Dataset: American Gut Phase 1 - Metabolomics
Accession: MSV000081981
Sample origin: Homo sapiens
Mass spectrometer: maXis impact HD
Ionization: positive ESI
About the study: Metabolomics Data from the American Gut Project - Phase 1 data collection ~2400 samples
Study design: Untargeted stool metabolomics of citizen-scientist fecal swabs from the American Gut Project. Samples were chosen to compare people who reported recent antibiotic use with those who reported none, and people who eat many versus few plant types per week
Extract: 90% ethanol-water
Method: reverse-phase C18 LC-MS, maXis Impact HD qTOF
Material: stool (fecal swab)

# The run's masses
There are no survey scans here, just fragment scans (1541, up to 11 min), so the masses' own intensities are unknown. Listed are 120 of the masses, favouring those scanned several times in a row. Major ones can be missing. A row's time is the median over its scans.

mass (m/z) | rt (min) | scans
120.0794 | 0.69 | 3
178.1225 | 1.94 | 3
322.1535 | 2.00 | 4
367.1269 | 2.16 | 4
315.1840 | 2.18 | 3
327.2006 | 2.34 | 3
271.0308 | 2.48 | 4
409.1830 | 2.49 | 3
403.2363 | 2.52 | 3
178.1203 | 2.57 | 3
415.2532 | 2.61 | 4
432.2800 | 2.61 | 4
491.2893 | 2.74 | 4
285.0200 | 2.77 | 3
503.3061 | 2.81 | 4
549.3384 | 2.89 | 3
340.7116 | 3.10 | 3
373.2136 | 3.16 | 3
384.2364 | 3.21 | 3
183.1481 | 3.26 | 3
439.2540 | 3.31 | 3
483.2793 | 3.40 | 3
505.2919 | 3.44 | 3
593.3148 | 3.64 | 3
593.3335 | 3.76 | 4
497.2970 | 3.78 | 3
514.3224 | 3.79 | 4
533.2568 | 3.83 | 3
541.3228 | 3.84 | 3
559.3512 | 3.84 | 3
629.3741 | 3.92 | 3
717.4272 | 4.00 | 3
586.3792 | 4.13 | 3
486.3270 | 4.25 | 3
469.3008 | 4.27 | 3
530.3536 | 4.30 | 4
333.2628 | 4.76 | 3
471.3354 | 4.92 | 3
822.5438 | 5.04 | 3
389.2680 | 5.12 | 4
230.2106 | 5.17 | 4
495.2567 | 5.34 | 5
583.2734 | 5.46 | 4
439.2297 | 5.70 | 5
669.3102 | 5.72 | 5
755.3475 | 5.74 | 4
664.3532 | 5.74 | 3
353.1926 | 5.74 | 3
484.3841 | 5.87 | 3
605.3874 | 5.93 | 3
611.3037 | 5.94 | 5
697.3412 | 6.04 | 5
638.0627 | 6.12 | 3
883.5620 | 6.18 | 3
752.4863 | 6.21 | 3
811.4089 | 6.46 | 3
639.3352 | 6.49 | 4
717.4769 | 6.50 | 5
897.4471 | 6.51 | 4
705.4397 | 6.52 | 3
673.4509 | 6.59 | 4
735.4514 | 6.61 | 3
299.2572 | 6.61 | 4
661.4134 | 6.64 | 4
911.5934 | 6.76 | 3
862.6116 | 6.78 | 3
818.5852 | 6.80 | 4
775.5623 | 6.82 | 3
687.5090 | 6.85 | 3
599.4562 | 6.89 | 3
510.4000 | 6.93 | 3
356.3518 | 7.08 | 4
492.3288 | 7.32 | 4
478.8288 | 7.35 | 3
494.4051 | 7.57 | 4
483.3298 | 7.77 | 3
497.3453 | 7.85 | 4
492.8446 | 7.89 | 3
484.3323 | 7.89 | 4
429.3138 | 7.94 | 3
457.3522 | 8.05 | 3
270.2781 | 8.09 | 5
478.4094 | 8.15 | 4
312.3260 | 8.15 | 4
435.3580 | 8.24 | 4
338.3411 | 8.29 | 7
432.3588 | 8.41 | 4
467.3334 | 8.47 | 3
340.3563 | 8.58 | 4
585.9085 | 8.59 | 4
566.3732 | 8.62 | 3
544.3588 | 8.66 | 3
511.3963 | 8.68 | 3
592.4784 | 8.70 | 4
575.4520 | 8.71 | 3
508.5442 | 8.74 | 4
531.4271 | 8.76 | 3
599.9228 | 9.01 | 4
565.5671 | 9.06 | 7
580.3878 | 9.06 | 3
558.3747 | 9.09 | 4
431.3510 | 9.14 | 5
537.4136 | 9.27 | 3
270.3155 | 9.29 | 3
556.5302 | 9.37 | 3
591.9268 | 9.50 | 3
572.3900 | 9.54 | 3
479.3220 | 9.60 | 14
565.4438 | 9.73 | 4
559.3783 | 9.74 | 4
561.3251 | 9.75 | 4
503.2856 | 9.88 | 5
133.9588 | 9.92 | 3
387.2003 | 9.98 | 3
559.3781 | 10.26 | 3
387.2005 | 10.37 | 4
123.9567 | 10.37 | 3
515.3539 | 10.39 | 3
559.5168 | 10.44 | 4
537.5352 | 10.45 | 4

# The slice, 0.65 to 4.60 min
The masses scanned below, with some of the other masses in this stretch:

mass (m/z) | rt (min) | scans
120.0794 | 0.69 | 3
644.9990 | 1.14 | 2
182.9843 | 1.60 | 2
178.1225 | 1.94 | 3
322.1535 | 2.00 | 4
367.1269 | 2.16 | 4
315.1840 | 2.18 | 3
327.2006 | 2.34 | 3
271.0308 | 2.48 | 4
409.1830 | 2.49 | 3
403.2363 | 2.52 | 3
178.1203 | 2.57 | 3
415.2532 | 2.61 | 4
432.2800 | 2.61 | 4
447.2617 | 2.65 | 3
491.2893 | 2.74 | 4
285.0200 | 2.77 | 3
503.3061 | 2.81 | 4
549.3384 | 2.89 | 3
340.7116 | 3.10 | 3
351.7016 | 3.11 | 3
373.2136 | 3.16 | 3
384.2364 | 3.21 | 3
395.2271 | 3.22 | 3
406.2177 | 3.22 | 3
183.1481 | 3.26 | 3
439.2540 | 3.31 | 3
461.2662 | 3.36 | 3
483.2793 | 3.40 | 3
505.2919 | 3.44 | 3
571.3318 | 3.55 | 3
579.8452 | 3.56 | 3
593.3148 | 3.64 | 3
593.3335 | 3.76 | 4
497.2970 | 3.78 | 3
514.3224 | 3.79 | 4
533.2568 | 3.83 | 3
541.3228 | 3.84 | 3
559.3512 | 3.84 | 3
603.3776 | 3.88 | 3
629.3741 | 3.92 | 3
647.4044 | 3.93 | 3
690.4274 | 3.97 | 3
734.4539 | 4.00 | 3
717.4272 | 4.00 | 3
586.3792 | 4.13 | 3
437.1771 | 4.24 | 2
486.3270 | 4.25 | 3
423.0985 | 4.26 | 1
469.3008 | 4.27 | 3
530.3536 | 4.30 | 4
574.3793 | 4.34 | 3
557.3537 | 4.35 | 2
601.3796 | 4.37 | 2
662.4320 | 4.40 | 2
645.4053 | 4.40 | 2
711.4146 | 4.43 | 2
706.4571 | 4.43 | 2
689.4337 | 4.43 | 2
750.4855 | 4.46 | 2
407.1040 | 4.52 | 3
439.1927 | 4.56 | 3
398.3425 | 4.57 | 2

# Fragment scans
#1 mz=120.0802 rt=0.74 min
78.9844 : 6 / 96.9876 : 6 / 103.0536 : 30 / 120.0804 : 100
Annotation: The ion is C8H10N+. A better scan would help confirm this.
Annotated peaks: 103.0536 = C8H7+ (NH3 lost) | 120.0804 = C8H10N+ (precursor)

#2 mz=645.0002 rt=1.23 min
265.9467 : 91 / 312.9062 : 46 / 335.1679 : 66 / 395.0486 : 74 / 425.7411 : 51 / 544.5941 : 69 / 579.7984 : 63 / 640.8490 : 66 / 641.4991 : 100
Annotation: Likely inorganic or metal-containing ion.

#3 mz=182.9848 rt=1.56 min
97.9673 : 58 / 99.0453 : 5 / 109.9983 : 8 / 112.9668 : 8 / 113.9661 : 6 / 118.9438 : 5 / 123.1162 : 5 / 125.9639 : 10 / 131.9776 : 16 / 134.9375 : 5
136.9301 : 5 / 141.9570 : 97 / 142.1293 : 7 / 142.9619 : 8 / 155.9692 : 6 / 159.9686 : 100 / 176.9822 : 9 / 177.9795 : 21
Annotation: Likely inorganic or metal-containing ion.

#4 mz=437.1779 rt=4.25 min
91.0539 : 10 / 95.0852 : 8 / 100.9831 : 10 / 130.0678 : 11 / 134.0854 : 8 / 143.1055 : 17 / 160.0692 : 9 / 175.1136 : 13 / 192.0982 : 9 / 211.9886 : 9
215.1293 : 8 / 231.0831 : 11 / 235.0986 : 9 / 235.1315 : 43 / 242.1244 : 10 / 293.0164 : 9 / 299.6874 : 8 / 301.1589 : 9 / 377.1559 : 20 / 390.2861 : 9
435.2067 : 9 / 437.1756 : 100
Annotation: Ion formula probably C20H30NaO9+. A better scan would help confirm this.

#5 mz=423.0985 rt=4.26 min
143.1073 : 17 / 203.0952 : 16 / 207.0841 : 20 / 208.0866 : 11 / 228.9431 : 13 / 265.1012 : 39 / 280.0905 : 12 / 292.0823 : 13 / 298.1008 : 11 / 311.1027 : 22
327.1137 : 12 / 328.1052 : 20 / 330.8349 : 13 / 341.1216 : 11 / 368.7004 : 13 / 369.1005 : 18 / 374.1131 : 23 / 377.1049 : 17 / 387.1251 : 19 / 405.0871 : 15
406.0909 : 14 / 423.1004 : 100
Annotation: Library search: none. No confident formula. Mass differences fit H2O to 405.0871. Low-mass fragments fit 143.1073 C8H15O2+.

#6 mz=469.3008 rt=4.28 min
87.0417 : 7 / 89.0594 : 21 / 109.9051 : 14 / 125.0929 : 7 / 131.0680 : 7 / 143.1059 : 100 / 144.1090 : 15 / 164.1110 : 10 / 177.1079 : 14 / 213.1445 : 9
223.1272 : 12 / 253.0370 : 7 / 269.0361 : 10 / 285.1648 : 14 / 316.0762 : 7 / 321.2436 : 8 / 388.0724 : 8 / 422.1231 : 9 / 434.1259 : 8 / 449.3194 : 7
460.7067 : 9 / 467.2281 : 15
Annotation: Ion formula probably C22H45O10+.
Possible structures for C22H44O10 [M+H]+ (probability): 0.10 CCC(C)(C)C(=O)OCCOCCOCCOCCOCCOCCOCCOCCO | 0.04 CCCCOCC1(OCCOCCOCCO)COCCOCCOCCOCCOC1 | 0.04 CCCCCC(=O)OCCOCCOCCOCCOCCOCCOCCOCCO | 0.03 CCCCOCC1(OCCO)COCCOCCOCCOCCOCCOCCOC1 | 0.79 none of these
Annotated peaks: 89.0594 = C4H9O2+ | 143.1059 = C8H15O2+ | 321.2436 = C20H33O3+

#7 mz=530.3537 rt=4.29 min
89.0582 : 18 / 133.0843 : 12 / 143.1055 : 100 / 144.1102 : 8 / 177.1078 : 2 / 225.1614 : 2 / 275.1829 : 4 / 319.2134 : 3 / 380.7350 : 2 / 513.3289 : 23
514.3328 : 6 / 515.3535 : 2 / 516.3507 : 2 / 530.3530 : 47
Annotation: Ion formula probably C24H52NO11+. A better scan would help confirm this.
Annotated peaks: 143.1055 = C8H15O2+ | 513.3289 = C24H49O11+ (NH3 lost) | 530.3530 = C24H52NO11+ (precursor)

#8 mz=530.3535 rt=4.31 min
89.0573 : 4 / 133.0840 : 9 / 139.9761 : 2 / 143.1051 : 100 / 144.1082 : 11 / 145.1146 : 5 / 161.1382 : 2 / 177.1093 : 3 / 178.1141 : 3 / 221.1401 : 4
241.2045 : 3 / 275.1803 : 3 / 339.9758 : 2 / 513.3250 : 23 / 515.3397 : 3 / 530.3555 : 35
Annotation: The ion is C24H52NO11+. A better scan would help confirm this. Much of the strong signal is not assigned to this ion.

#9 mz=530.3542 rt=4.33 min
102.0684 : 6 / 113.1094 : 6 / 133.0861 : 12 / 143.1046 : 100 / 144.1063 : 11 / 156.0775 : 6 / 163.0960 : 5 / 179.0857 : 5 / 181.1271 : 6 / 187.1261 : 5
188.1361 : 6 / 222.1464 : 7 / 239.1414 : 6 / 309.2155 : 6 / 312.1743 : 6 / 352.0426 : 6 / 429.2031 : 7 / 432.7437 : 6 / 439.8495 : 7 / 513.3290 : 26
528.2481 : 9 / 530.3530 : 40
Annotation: The ion is C24H52NO11+. A better scan would help confirm this. Much of the strong signal is not assigned to this ion.

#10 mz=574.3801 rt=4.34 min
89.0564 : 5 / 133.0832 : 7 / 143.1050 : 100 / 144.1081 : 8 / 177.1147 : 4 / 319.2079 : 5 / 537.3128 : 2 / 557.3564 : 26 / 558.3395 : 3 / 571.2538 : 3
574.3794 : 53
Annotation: The ion is C26H56NO12+. A better scan would help confirm this. Much of the strong signal is not assigned to this ion.

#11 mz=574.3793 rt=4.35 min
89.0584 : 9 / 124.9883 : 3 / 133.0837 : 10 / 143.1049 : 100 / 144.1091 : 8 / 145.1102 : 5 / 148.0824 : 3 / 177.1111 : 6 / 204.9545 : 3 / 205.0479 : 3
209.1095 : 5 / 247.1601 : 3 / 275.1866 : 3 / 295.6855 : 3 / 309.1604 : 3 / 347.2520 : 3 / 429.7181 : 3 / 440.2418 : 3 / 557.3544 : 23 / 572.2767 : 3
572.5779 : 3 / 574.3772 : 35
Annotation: The ion is C26H56NO12+. A better scan would help confirm this. Much of the strong signal is not assigned to this ion.

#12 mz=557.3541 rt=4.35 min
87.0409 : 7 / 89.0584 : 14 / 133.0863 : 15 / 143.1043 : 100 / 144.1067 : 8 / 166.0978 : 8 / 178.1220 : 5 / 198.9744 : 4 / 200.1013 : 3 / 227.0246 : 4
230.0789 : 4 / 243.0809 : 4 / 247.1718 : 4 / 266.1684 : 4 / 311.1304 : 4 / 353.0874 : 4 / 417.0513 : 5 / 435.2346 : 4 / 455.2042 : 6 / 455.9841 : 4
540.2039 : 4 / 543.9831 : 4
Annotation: Ion formula probably C26H53O12+. Much of the strong signal is not assigned to this ion.

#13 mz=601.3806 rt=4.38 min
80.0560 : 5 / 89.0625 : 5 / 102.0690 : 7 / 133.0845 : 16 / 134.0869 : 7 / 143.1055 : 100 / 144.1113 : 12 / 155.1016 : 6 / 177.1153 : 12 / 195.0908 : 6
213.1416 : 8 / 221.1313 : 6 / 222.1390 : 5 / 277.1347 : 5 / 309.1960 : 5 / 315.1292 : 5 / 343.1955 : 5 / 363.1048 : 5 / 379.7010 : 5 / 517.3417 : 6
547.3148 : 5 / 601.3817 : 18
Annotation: Ion formula probably C28H57O13+. A better scan would help confirm this.
Annotated peaks: 143.1055 = C8H15O2+ | 221.1313 = C17H17+ | 315.1292 = C11H23O10+ | 343.1955 = C14H31O9+ | 601.3817 = C28H57O13+ (precursor)

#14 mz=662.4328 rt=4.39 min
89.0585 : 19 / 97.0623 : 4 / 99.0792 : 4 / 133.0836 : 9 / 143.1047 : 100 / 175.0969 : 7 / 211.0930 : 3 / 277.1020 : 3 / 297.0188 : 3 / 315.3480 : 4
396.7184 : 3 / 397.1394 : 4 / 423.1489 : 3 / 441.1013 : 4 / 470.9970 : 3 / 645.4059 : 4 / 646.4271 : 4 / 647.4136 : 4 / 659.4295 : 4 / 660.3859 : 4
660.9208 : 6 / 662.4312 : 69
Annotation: The ion is C30H64NO14+. A better scan would help confirm this. Much of the strong signal is not assigned to this ion.

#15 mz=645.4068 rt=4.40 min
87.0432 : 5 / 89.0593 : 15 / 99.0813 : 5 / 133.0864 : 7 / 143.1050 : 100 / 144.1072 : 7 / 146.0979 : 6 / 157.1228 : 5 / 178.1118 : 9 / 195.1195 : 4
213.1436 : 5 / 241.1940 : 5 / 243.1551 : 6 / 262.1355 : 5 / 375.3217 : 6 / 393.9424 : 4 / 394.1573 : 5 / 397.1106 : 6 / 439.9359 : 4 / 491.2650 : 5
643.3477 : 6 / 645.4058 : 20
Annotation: The ion is C30H61O14+. A better scan would help confirm this. Much of the strong signal is not assigned to this ion.

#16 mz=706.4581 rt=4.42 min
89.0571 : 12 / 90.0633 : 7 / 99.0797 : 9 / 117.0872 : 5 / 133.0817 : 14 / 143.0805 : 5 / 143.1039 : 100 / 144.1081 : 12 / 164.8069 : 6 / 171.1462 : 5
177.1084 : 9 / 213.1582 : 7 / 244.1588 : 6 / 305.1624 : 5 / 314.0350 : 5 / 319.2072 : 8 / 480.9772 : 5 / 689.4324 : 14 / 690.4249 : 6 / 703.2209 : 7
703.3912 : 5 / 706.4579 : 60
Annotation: Ion formula probably C32H68NO15+. A better scan would help confirm this. Much of the strong signal is not assigned to this ion.

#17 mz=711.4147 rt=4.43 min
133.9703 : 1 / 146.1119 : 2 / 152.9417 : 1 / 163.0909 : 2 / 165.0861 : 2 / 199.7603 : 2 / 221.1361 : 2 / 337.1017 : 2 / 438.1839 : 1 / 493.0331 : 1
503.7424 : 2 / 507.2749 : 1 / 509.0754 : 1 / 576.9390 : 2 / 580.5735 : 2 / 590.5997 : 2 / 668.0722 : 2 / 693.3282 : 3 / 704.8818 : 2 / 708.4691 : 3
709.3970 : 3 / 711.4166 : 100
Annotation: Ion formula probably C32H64NaO15+. Another ion of the same compound would help confirm this.

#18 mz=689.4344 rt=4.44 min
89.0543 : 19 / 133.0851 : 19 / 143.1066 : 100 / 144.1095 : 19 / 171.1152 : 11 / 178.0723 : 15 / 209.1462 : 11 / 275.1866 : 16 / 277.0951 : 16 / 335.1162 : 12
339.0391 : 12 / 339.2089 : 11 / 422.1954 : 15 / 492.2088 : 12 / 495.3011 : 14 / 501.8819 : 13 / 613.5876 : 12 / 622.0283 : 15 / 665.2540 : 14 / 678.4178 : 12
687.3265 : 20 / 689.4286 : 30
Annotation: Ion formula probably C32H65O15+. Another ion of the same compound would help confirm this.

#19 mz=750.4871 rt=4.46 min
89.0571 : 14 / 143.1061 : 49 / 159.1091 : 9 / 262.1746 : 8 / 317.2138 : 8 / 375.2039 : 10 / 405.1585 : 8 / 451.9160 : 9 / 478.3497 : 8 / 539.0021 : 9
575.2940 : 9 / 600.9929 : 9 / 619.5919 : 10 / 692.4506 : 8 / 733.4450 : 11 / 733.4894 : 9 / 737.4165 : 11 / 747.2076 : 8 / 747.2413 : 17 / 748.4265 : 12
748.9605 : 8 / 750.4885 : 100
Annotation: Ion formula probably C34H72NO16+. A better scan would help confirm this.

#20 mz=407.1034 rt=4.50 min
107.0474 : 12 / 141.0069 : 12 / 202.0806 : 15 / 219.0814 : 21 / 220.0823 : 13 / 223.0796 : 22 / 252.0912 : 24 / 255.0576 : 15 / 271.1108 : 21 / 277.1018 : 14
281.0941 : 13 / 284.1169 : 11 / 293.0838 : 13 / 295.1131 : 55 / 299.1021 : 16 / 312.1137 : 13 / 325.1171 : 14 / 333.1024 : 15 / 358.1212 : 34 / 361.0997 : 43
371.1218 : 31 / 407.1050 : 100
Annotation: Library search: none. No confident formula. Mass differences fit C2H2O3 to 333.1024.

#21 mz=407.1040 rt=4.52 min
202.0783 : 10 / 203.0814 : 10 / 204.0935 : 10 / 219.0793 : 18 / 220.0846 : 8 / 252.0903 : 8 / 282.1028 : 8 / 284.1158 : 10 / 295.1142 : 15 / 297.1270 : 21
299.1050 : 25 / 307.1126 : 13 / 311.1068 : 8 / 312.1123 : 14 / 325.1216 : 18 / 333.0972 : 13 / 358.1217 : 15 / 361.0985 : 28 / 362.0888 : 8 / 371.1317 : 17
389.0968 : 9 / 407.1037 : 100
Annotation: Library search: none. No confident formula. Mass differences fit CH2O2 to 361.0985.

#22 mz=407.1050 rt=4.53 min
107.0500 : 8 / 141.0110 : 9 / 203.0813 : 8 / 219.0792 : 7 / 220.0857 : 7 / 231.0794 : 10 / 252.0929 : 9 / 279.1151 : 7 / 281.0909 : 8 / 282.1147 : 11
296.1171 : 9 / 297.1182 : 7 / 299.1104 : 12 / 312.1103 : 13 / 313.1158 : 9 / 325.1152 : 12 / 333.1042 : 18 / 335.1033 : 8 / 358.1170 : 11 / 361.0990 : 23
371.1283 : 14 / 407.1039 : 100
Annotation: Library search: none. No confident formula. Mass differences fit HCl to 371.1283, CH2O2 to 361.0990, C2H2O3 to 333.1042.

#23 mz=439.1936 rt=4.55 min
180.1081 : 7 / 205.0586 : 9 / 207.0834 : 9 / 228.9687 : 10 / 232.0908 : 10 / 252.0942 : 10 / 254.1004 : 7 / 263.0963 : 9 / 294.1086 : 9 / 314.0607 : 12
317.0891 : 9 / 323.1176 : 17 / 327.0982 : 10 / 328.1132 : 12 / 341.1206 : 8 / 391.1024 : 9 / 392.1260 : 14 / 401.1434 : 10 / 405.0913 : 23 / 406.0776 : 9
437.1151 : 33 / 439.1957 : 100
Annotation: Ion formula probably C20H32NaO9+. A better scan would help confirm this.

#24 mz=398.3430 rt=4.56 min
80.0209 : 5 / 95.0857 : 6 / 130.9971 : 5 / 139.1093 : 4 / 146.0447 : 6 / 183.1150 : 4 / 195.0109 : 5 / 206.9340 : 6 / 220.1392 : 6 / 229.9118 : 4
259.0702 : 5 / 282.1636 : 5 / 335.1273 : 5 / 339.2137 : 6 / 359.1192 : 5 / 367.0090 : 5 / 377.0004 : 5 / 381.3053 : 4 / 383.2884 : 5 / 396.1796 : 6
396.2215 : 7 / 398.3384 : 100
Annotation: Ion formula probably C27H44NO+. A better scan would help confirm this.

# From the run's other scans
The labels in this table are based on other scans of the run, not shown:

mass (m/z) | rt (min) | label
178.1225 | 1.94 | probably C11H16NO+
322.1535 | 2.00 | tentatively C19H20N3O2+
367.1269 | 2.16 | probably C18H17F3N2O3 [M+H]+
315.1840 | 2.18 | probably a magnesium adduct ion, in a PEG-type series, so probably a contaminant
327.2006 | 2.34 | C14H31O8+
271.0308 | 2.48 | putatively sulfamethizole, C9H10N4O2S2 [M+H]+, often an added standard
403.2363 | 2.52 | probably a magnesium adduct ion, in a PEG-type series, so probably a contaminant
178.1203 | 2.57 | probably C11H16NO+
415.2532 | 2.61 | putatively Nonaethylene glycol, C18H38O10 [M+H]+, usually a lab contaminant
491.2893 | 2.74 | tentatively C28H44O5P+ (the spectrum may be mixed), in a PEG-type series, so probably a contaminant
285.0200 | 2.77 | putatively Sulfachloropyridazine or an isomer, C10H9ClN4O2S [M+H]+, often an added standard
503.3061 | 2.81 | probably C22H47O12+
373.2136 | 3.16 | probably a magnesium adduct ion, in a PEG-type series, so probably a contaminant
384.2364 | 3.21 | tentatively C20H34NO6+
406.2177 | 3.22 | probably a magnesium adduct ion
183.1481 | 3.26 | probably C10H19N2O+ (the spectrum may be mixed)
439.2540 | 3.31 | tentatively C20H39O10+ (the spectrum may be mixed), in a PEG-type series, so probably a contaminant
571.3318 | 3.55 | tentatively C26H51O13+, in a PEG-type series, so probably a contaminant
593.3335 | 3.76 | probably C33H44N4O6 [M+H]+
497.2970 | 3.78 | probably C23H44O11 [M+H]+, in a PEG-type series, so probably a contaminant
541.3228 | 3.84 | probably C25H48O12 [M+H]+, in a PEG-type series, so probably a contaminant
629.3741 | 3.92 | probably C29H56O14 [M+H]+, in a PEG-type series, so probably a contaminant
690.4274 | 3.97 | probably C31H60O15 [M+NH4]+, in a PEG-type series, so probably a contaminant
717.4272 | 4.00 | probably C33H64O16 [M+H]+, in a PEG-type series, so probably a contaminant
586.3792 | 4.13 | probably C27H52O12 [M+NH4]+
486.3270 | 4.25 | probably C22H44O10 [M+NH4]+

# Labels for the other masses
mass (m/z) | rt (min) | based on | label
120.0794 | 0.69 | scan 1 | probably C8H10N+
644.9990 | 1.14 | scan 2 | probably an inorganic or metal-containing ion
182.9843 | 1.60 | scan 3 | probably an inorganic or metal-containing ion
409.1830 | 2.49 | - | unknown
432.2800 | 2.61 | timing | probably [M+NH4]+ of the molecule that gives 415.2532 (putatively Nonaethylene glycol), usually a lab contaminant
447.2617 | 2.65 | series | likely an ethoxylated polymer, one of a series 44.026 Da apart in neutral mass
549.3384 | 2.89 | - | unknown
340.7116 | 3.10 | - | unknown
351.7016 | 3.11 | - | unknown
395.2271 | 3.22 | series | likely an ethoxylated polymer, one of a series 44.026 Da apart in neutral mass
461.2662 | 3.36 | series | likely an ethoxylated polymer, one of a series 44.026 Da apart in neutral mass
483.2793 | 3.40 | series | likely an ethoxylated polymer, one of a series 44.026 Da apart in neutral mass
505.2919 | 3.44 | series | likely an ethoxylated polymer, one of a series 44.026 Da apart in neutral mass
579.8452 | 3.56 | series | likely an ethoxylated polymer, one of a series 44.026 Da apart in neutral mass
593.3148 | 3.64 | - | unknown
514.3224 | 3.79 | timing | probably [M+NH4]+ of the molecule that gives 497.2970 (C23H44O11), in a PEG-type series, so probably a contaminant
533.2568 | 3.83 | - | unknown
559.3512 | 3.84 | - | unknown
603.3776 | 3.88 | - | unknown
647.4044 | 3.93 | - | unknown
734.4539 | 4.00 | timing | probably [M+NH4]+ of the molecule that gives 717.4272 (C33H64O16), in a PEG-type series, so probably a contaminant
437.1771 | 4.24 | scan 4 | tentatively C20H30NaO9+
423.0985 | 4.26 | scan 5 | unknown
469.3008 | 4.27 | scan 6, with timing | probably [M+H]+ of the molecule that gives 486.3270 (C22H44O10)
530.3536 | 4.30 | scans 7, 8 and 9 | tentatively C24H52NO11+
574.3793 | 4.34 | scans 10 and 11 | probably C26H56NO12+ (the spectrum may be mixed)
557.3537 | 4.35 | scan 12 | tentatively C26H53O12+ (the spectrum may be mixed), in a PEG-type series, so probably a contaminant
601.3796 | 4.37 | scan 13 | tentatively C28H57O13+, in a PEG-type series, so probably a contaminant
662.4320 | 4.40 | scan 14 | probably C30H64NO14+ (the spectrum may be mixed)
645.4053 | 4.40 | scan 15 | probably C30H61O14+ (the spectrum may be mixed), in a PEG-type series, so probably a contaminant
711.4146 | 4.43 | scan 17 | tentatively C32H64NaO15+
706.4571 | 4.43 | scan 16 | tentatively C32H68NO15+ (the spectrum may be mixed)
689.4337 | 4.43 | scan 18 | tentatively C32H65O15+, in a PEG-type series, so probably a contaminant
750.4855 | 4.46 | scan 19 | tentatively C34H72NO16+
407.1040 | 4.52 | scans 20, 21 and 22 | unknown
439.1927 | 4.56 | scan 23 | tentatively C20H32NaO9+
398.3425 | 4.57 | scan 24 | tentatively C27H44NO+

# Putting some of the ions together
- At 2.61 min, 2 masses probably come from one molecule, putatively Nonaethylene glycol (C18H38O10), usually a lab contaminant: 415.2532 [M+H]+ and 432.2800 [M+NH4]+.
- At 3.78 min, 2 masses probably come from one molecule, C23H44O11, in a PEG-type series, so probably a contaminant: 497.2970 [M+H]+ and 514.3224 [M+NH4]+.
- At 4.00 min, 2 masses probably come from one molecule, C33H64O16, in a PEG-type series, so probably a contaminant: 717.4272 [M+H]+ and 734.4539 [M+NH4]+.
- At 4.25 min, 2 masses probably come from one molecule, C22H44O10: 486.3270 [M+NH4]+ and 469.3008 [M+H]+.